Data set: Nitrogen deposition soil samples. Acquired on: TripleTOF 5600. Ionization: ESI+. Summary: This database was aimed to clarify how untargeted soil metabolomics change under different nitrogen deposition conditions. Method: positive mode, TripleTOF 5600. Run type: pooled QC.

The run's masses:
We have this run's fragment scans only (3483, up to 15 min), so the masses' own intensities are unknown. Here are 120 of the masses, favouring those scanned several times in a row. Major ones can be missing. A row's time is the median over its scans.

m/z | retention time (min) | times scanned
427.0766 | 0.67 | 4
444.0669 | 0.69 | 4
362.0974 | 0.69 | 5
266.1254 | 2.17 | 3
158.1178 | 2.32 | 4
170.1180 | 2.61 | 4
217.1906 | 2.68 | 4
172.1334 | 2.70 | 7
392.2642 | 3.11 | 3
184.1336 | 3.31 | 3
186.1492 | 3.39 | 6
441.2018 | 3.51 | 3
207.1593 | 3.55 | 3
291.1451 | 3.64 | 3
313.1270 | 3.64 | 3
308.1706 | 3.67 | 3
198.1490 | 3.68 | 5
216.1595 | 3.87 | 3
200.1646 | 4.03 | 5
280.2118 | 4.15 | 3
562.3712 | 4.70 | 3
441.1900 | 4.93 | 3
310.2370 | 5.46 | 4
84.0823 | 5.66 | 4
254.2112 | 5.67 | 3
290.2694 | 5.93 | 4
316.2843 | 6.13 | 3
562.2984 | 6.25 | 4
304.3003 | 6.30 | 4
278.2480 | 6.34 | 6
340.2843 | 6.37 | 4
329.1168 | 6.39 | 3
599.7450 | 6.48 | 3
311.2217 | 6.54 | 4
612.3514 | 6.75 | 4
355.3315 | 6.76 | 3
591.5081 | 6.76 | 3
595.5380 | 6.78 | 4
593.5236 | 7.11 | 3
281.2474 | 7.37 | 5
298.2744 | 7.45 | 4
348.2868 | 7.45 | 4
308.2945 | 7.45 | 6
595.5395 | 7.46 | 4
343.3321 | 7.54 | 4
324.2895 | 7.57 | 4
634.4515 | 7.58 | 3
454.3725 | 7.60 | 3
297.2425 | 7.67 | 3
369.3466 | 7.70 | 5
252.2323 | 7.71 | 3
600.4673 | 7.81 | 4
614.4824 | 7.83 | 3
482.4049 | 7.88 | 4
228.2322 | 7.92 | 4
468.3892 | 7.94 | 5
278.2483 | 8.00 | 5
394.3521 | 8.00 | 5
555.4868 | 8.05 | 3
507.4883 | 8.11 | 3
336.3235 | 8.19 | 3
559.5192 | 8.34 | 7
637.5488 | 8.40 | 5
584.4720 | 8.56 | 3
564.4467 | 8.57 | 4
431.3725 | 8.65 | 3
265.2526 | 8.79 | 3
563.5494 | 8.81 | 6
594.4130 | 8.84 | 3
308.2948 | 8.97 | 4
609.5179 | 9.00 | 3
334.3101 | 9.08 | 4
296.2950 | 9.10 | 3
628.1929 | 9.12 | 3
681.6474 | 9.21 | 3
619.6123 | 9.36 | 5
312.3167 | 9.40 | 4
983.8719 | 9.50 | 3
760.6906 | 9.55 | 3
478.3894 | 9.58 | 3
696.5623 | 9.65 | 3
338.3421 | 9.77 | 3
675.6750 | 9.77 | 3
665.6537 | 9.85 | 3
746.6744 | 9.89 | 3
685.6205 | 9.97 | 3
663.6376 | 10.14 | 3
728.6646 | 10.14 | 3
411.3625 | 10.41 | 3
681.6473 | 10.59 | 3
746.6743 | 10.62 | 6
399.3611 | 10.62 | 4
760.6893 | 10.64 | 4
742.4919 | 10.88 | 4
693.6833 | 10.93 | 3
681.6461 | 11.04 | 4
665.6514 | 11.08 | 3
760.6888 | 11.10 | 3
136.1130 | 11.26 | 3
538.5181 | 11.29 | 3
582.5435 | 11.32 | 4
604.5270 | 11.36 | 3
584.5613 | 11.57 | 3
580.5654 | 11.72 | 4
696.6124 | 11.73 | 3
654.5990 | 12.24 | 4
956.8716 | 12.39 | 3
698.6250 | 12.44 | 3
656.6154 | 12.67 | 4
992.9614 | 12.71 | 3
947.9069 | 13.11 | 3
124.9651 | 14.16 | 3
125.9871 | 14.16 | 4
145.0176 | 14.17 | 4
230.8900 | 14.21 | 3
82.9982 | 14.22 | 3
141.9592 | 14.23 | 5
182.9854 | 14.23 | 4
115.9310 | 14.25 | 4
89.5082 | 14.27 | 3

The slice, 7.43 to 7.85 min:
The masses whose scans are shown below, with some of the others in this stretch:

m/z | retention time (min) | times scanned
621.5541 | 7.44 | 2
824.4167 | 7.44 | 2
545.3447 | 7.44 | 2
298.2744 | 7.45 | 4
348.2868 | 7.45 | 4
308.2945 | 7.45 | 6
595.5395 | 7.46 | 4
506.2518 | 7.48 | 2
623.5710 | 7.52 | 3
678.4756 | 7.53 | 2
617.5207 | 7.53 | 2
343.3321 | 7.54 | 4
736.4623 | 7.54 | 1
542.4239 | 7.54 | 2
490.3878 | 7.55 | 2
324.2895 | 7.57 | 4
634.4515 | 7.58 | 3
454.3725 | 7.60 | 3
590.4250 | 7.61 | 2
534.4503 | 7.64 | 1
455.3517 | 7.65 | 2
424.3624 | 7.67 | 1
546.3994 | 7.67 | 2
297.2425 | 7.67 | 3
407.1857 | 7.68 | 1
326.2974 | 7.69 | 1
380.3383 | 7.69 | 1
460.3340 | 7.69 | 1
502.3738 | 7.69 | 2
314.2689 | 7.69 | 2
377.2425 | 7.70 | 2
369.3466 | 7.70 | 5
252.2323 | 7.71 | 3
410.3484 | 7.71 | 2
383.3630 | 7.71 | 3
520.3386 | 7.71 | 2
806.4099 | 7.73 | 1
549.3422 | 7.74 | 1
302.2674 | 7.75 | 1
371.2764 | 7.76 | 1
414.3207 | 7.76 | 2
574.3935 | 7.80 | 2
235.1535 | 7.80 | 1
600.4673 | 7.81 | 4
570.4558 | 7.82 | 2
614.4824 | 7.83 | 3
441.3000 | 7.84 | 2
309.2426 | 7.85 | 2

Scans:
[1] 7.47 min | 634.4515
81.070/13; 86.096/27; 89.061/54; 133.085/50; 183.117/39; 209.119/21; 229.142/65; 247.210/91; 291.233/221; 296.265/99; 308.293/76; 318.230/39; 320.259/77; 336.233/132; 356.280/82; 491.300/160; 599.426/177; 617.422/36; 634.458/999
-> The ion is C33H64NO10+. Confidence 0.94. Class: Phenol ethers.
Fragment ions: 81.070 C6H9+ | 89.061 C4H9O2+ | 133.085 C6H13O3+ | 183.117 C14H15+ | 209.119 C12H17O3+ | 229.142 C12H21O4+ | 291.233 C19H31O2+ | 308.293 C20H38NO+ | 318.230 C16H32NO5+ | 320.259 C20H34NO2+ | 336.233 C23H30NO+ | 356.280 C20H38NO4+ | 617.422 C33H61O10+ (NH3 lost) | 634.458 C33H64NO10+ precursor

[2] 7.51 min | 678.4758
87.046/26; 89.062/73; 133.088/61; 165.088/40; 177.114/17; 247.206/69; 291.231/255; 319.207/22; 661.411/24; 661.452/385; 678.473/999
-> Ion C35H68NO11+, likely [M+NH4]+ of C35H64O11; structure open. Confidence 0.99.
Fragment ions: 87.046 C4H7O2+ | 133.088 C6H13O3+ | 177.114 C8H17O4+ | 247.206 C17H27O+ | 291.231 C19H31O2+ | 319.207 C23H27O+ | 661.452 C35H65O11+ (NH3 lost) | 678.473 C35H68NO11+ precursor
Ranked candidates for C35H64O11 [M+NH4]+: CCCCCCCCCc1ccc(OCCOCCOCCOCCOCCOCCOCCOCCOCCOCCO)cc1, p=0.49 | CCCCCCCCCc1ccccc1OCCOCCOCCOCCOCCOCCOCCOCCOCCOCCO, p=0.09 | CCC(C)CCC(CC)c1ccc(OCCOCCOCCOCCOCCOCCOCCOCCOCCOCCO)cc1, p=0.04 | CC(C)C(C)CC(C)(C)c1ccc(OCCOCCOCCOCCOCCOCCOCCOCCOCCOCCO)cc1, p=0.04 | other, p=0.34

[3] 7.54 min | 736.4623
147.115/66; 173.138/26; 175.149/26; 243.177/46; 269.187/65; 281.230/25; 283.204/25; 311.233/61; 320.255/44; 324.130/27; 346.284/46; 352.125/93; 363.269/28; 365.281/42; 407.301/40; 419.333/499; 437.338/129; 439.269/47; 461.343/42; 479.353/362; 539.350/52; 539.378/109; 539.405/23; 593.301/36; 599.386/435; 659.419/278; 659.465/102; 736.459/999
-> Ion C40H66NO11+, likely [M+NH4]+ of C40H62O11; structure open. Confidence 0.93.
Fragment ions: 175.149 C13H19+ | 243.177 C17H23O+ | 281.230 C21H29+ | 283.204 C20H27O+ | 324.130 C12H22NO9+ | 352.125 C13H22NO10+ | 363.269 C26H35O+ | 365.281 C26H37O+ | 407.301 C21H43O7+ | 437.338 C30H45O2+ | 439.269 C24H39O7+ | 479.353 C32H47O3+ | 539.350 C26H51O11+ (C14H15N lost) | 593.301 C31H45O11+ (C9H21N lost) | 599.386 C32H55O10+ (C8H11NO lost) | 659.419 C38H59O9+ (C2H7NO2 lost) | 736.459 C40H66NO11+ precursor

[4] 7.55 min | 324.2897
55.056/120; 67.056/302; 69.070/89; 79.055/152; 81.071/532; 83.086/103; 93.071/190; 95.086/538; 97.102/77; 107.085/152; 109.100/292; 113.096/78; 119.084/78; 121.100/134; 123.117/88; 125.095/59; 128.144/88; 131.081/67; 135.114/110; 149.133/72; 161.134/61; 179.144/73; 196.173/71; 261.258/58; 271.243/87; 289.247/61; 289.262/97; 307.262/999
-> The ion is C20H38NO2+. Confidence 1.00.
Fragment ions: 55.056 C4H7+ | 67.056 C5H7+ | 69.070 C5H9+ | 79.055 C6H7+ | 81.071 C6H9+ | 83.086 C6H11+ | 93.071 C7H9+ | 95.086 C7H11+ | 97.102 C7H13+ | 107.085 C8H11+ | 109.100 C8H13+ | 113.096 C7H13O+ | 121.100 C9H13+ | 123.117 C9H15+ | 125.095 C8H13O+ (C12H25NO lost) | 149.133 C11H17+ (C9H21NO2 lost) | 161.134 C12H17+ | 179.144 C12H19O+ (C8H19NO lost) | 261.258 C19H33+ (CH5NO2 lost) | 271.243 C20H31+ (2 H2O + NH3 lost) | 307.262 C20H35O2+ (NH3 lost)

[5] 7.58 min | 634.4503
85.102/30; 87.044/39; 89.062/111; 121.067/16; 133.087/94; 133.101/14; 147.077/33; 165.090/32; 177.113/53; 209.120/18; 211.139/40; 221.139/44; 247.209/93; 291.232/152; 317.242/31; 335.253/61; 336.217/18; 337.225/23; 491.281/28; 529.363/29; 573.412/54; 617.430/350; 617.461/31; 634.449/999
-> Tentative: Nonoxynol-9 (C33H60O10, [M+NH4]+), C(COCCOCCOCCOCCOc1ccc(CCCCCCCCC)cc1)OCCOCCOCCOCCO, or a close isomer. Belongs to Phenol ethers.
Fragment ions: 85.102 C6H13+ | 87.044 C4H7O2+ | 89.062 C4H9O2+ | 133.087 C6H13O3+ | 165.090 C10H13O2+ | 177.113 C8H17O4+ | 209.120 C12H17O3+ | 221.139 C10H21O5+ | 247.209 C17H27O+ | 291.232 C19H31O2+ | 491.281 C24H43O10+ (C9H21N lost) | 617.430 C33H61O10+ (NH3 lost) | 634.449 C33H64NO10+ precursor

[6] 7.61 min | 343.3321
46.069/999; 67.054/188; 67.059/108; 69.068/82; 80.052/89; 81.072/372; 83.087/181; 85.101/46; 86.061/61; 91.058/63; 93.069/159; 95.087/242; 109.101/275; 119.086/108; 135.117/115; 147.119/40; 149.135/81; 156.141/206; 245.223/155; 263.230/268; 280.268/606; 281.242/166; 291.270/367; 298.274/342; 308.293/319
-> Losses from the precursor: H2O + NH3 to 308.293, C2H7N to 298.274. Fragments with one fitting formula: 95.087 C7H11+, 86.061 C4H8NO+, 83.087 C6H11+, 81.072 C6H9+.

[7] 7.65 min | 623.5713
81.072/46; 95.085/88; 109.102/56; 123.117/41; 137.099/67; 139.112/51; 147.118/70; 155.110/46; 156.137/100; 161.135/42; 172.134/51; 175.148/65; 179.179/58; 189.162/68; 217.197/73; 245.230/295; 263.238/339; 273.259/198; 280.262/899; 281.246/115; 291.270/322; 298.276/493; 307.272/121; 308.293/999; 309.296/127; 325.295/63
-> Formula candidates: C38H75N2O4+ 0.73. Assuming C38H75N2O4+: peaks explained: 308.293 C20H38NO+, 307.272 C19H35N2O+, 298.276 C18H36NO2+, 291.270 C20H35O+, 281.246 C18H33O2+, 280.262 C18H34NO+, 273.259 C20H33+, 263.238 C18H31O+, 245.230 C18H29+, 217.197 C16H25+, 189.162 C9H21N2O2+, 179.179 C13H23+, 175.148 C13H19+, 172.134 C9H18NO2+, 161.135 C12H17+, 156.137 C9H18NO+, 147.118 C11H15+, 139.112 C9H15O+, 123.117 C9H15+, 109.102 C8H13+, 95.085 C7H11+, 81.072 C6H9+.

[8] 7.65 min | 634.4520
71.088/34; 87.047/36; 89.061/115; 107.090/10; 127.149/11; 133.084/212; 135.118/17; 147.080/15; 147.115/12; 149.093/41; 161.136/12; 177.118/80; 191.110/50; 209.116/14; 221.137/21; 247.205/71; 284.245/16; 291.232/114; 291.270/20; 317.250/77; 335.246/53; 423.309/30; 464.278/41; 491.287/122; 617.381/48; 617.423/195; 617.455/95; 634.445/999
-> Losses from the precursor: NH3 to 617.423. Fragments with one fitting formula: 135.118 C10H15+, 127.149 C9H19+, 89.061 C4H9O2+, 71.088 C5H11+.

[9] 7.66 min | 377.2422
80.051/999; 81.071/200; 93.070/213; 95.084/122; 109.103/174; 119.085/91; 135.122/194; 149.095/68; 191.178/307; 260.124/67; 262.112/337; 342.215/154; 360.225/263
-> Fragments with one fitting formula: 109.103 C8H13+, 81.071 C6H9+, 80.051 C5H6N+.

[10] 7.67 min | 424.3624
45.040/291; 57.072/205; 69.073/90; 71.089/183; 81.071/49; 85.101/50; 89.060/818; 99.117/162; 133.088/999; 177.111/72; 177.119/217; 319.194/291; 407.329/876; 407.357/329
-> Likely Laureth-5, CCCCCCCCCCCCOCCOCCOCCOCCOCCO or a close isomer (C22H46O6, [M+NH4]+).

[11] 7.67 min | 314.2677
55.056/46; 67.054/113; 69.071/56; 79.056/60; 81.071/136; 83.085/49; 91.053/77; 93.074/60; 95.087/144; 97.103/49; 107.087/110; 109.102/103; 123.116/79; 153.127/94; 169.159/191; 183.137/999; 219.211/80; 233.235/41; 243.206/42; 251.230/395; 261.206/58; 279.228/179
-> Ion C18H36NO3+, likely [M+NH4]+ of C18H32O3; structure open. Confidence 0.85.
Fragment ions: 55.056 C4H7+ | 67.054 C5H7+ | 69.071 C5H9+ | 79.056 C6H7+ | 81.071 C6H9+ | 83.085 C6H11+ | 95.087 C7H11+ | 97.103 C7H13+ | 107.087 C8H11+ | 109.102 C8H13+ | 123.116 C9H15+ (C9H21NO3 lost) | 153.127 C10H17O+ (C8H19NO2 lost) | 169.159 C11H21O+ (C7H15NO2 lost) | 183.137 C11H19O2+ (C7H17NO lost) | 219.211 C16H27+

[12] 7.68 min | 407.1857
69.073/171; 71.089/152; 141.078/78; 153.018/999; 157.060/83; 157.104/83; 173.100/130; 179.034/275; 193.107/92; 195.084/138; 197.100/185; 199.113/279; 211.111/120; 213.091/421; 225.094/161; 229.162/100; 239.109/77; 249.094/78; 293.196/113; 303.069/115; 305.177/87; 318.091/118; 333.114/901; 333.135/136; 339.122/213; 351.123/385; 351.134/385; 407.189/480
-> Ion C25H27O5+, likely [M+H]+ of C25H26O5; structure open. Confidence 0.88. Class: Flavonoids.
Fragment ions: 153.018 C7H5O4+ | 179.034 C9H7O4+ | 193.107 C8H17O5+ | 199.113 C14H15O+ | 211.111 C15H15O+ (C10H12O4 lost) | 213.091 C14H13O2+ (C11H14O3 lost) | 225.094 C15H13O2+ (C10H14O3 lost) | 239.109 C16H15O2+ (C9H12O3 lost) | 249.094 C17H13O2+ (C8H14O3 lost) | 333.114 C21H17O4+ (C4H10O lost) | 339.122 C20H19O5+ (C5H8 lost) | 351.123 C21H19O5+ (C4H8 lost) | 407.189 C25H27O5+ precursor
Ranked candidates for C25H26O5 [M+H]+: Sigmoidin E, CC(C)=CCc1cc(C2CC(=O)c3c(O)cc(O)cc3O2)cc2c1OC(C)(C)C=C2, p=0.46 | other, p=0.54

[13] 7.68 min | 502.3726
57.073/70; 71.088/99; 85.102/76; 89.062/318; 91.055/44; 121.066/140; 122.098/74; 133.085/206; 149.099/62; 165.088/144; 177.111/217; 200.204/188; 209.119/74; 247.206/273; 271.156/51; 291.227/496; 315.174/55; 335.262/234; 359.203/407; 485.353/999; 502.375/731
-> Ion C27H52NO7+, likely [M+NH4]+ of C27H48O7; structure open. Confidence 0.88. Class: Benzene and substituted derivatives.
Fragment ions: 85.102 C6H13+ | 91.055 C7H7+ | 121.066 C8H9O+ | 200.204 C12H26NO+ | 209.119 C12H17O3+ | 247.206 C17H27O+ | 271.156 C14H23O5+ | 359.203 C18H31O7+ (C9H21N lost) | 485.353 C27H49O7+ (NH3 lost) | 502.375 C27H52NO7+ precursor
Ranked candidates for C27H48O7 [M+NH4]+: CCCCCCC(C)(C)c1ccc(OCCOCCOCCOCCOCCOCCO)cc1, p=0.13 | CCCCCCCCCc1ccc(OCCOCCOCCOCCOCCOCCO)cc1, p=0.12 | other, p=0.75

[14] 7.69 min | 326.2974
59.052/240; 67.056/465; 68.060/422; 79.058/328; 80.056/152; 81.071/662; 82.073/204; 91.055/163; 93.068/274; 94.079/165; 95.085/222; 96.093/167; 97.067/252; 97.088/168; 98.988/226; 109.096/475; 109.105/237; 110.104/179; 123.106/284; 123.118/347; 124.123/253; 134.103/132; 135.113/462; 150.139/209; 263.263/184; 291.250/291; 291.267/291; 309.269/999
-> Tentative composition C20H38NO2+. What was isolated is the M+2 isotope of that ion.

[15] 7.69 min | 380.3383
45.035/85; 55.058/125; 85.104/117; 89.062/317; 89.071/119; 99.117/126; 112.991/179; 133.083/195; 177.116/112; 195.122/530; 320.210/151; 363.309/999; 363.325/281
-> Likely 3,6,9,12-Tetraoxatetracosan-1-ol, CCCCCCCCCCCCOCCOCCOCCOCCO or a close isomer (C20H42O5, [M+NH4]+). Confidence 0.74. Class: Organooxygen compounds.
Fragment ions: 45.035 C2H5O+ | 99.117 C7H15+ | 195.122 C8H19O5+ (C12H27N lost) | 363.309 C20H43O5+ (NH3 lost)

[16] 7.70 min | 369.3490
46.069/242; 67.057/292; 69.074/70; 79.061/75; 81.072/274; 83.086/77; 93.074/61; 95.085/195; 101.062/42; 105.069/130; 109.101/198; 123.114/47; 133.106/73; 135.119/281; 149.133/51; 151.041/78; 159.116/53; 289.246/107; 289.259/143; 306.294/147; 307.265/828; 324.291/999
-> The ion is C22H45N2O2+. This scan alone may not settle the call. Much of the strong signal is not assigned to this ion.

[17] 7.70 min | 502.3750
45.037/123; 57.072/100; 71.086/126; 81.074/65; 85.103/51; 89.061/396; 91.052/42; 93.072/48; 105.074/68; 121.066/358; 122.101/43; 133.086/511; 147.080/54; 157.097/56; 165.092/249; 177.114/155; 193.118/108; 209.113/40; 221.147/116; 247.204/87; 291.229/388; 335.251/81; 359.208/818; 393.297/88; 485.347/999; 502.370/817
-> Ion C27H52NO7+, likely [M+NH4]+ of C27H48O7; structure open. Confidence 0.80.
Fragment ions: 71.086 C5H11+ | 85.103 C6H13+ | 93.072 C7H9+ | 121.066 C8H9O+ | 147.080 C10H11O+ | 165.092 C10H13O2+ | 247.204 C17H27O+ | 359.208 C18H31O7+ (C9H21N lost) | 393.297 C24H41O4+ | 485.347 C27H49O7+ (NH3 lost) | 502.370 C27H52NO7+ precursor
Ranked candidates for C27H48O7 [M+NH4]+: CCCCCCC(C)(C)c1ccc(OCCOCCOCCOCCOCCOCCO)cc1, p=0.50 | other, p=0.50

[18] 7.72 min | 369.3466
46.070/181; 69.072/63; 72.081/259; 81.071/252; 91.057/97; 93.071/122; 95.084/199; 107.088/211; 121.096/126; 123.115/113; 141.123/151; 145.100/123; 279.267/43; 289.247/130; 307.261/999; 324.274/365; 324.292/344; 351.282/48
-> Tentative composition C22H45N2O2+. This scan alone may not settle the call. Much of the strong signal is not assigned to this ion.

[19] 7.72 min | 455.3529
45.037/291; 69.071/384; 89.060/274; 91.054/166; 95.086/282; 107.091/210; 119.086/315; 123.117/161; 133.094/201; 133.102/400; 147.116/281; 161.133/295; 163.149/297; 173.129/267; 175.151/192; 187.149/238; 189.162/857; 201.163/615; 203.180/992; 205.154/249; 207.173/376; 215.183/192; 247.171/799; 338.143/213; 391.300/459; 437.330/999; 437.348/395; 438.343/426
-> The ion is C30H47O3+. Confidence 0.99.
Fragment ions: 69.071 C5H9+ | 91.054 C7H7+ | 95.086 C7H11+ | 119.086 C9H11+ | 123.117 C9H15+ | 133.102 C10H13+ | 147.116 C11H15+ | 161.133 C12H17+ | 163.149 C12H19+ | 187.149 C14H19+ | 201.163 C15H21+ | 203.180 C15H23+ | 207.173 C14H23O+ | 215.183 C16H23+ | 247.171 C16H23O2+ | 391.300 C28H39O+ | 437.348 C30H45O2+ (H2O lost)

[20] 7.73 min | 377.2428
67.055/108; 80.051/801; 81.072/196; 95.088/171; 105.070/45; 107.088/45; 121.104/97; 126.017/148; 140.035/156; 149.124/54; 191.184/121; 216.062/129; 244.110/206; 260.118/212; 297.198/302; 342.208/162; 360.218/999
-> Formula candidates: C21H33N2O4+ 0.79. Assuming C21H33N2O4+: peaks explained: 360.218 C21H30NO4+, 342.208 C21H28NO3+, 297.198 C19H25N2O+, 140.035 C6H6NO3+, 126.017 C5H4NO3+, 105.070 C8H9+, 81.072 C6H9+, 80.051 C5H6N+, 67.055 C5H7+. Losses from the precursor: NH3 to 360.218, H2O + NH3 to 342.208.

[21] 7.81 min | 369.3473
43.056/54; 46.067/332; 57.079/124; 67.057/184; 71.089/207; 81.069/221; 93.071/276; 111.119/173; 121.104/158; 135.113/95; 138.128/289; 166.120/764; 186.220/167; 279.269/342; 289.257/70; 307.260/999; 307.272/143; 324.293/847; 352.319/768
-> Tentative composition C22H45N2O2+. This ion alone may not settle the call. Confidence 0.65.
Fragment ions: 46.067 C2H8N+ | 81.069 C6H9+ | 93.071 C7H9+ | 111.119 C8H15+ | 135.113 C5H15N2O2+ | 138.128 C9H16N+ | 279.269 C19H35O+ (C3H10N2O lost) | 307.272 C19H35N2O+ | 324.293 C20H38NO2+ (C2H7N lost) | 352.319 C22H42NO2+ (NH3 lost)

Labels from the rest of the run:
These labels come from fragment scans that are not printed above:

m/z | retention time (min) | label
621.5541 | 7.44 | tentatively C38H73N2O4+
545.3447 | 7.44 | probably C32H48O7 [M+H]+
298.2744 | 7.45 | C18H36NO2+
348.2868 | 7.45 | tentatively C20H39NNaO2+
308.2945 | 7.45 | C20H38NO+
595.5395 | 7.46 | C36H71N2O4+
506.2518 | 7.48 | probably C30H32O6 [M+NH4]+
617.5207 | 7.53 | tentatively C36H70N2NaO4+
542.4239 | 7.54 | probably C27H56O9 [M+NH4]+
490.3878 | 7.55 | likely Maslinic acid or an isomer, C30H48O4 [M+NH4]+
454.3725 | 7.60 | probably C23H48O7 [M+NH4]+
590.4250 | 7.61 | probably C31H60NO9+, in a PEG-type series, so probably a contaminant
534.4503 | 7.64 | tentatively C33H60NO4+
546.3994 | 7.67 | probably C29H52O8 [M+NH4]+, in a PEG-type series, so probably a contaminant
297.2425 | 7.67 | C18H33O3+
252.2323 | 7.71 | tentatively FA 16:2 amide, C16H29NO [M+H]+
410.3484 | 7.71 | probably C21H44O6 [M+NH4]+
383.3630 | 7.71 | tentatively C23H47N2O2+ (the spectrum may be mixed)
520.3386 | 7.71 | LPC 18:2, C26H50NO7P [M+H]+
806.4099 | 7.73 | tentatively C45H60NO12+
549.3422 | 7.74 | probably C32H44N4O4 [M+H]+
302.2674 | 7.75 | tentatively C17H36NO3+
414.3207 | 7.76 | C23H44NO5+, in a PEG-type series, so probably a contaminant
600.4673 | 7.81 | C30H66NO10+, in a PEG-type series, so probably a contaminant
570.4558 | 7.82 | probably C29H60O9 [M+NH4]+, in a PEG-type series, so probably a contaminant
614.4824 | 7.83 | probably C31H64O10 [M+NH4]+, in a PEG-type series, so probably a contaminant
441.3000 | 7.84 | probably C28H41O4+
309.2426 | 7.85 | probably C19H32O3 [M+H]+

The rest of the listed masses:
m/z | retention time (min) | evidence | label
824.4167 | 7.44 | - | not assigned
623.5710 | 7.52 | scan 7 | not assigned
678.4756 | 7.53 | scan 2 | probably C35H64O11 [M+NH4]+, in a PEG-type series, so probably a contaminant
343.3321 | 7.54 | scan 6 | not assigned
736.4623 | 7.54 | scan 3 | probably C40H62O11 [M+NH4]+
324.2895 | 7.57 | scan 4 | C20H38NO2+
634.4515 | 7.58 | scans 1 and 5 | tentatively Nonoxynol-9 or an isomer, C33H60O10 [M+NH4]+, usually a lab contaminant
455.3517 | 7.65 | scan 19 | C30H47O3+
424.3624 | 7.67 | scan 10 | likely Laureth-5 or an isomer, C22H46O6 [M+NH4]+, usually a lab contaminant
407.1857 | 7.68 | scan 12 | probably C25H26O5 [M+H]+
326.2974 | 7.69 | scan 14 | perhaps an isotope peak of C20H38NO2+
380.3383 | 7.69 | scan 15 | likely 3,6,9,12-Tetraoxatetracosan-1-ol or an isomer, C20H42O5 [M+NH4]+, usually a lab contaminant
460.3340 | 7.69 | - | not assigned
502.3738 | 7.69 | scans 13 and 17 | probably C27H48O7 [M+NH4]+, in a PEG-type series, so probably a contaminant
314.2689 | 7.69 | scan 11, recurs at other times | probably C18H32O3 [M+NH4]+ (perhaps background, or a peak's tail)
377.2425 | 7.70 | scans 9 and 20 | not assigned
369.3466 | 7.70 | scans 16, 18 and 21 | probably C22H45N2O2+ (the spectrum may be mixed)
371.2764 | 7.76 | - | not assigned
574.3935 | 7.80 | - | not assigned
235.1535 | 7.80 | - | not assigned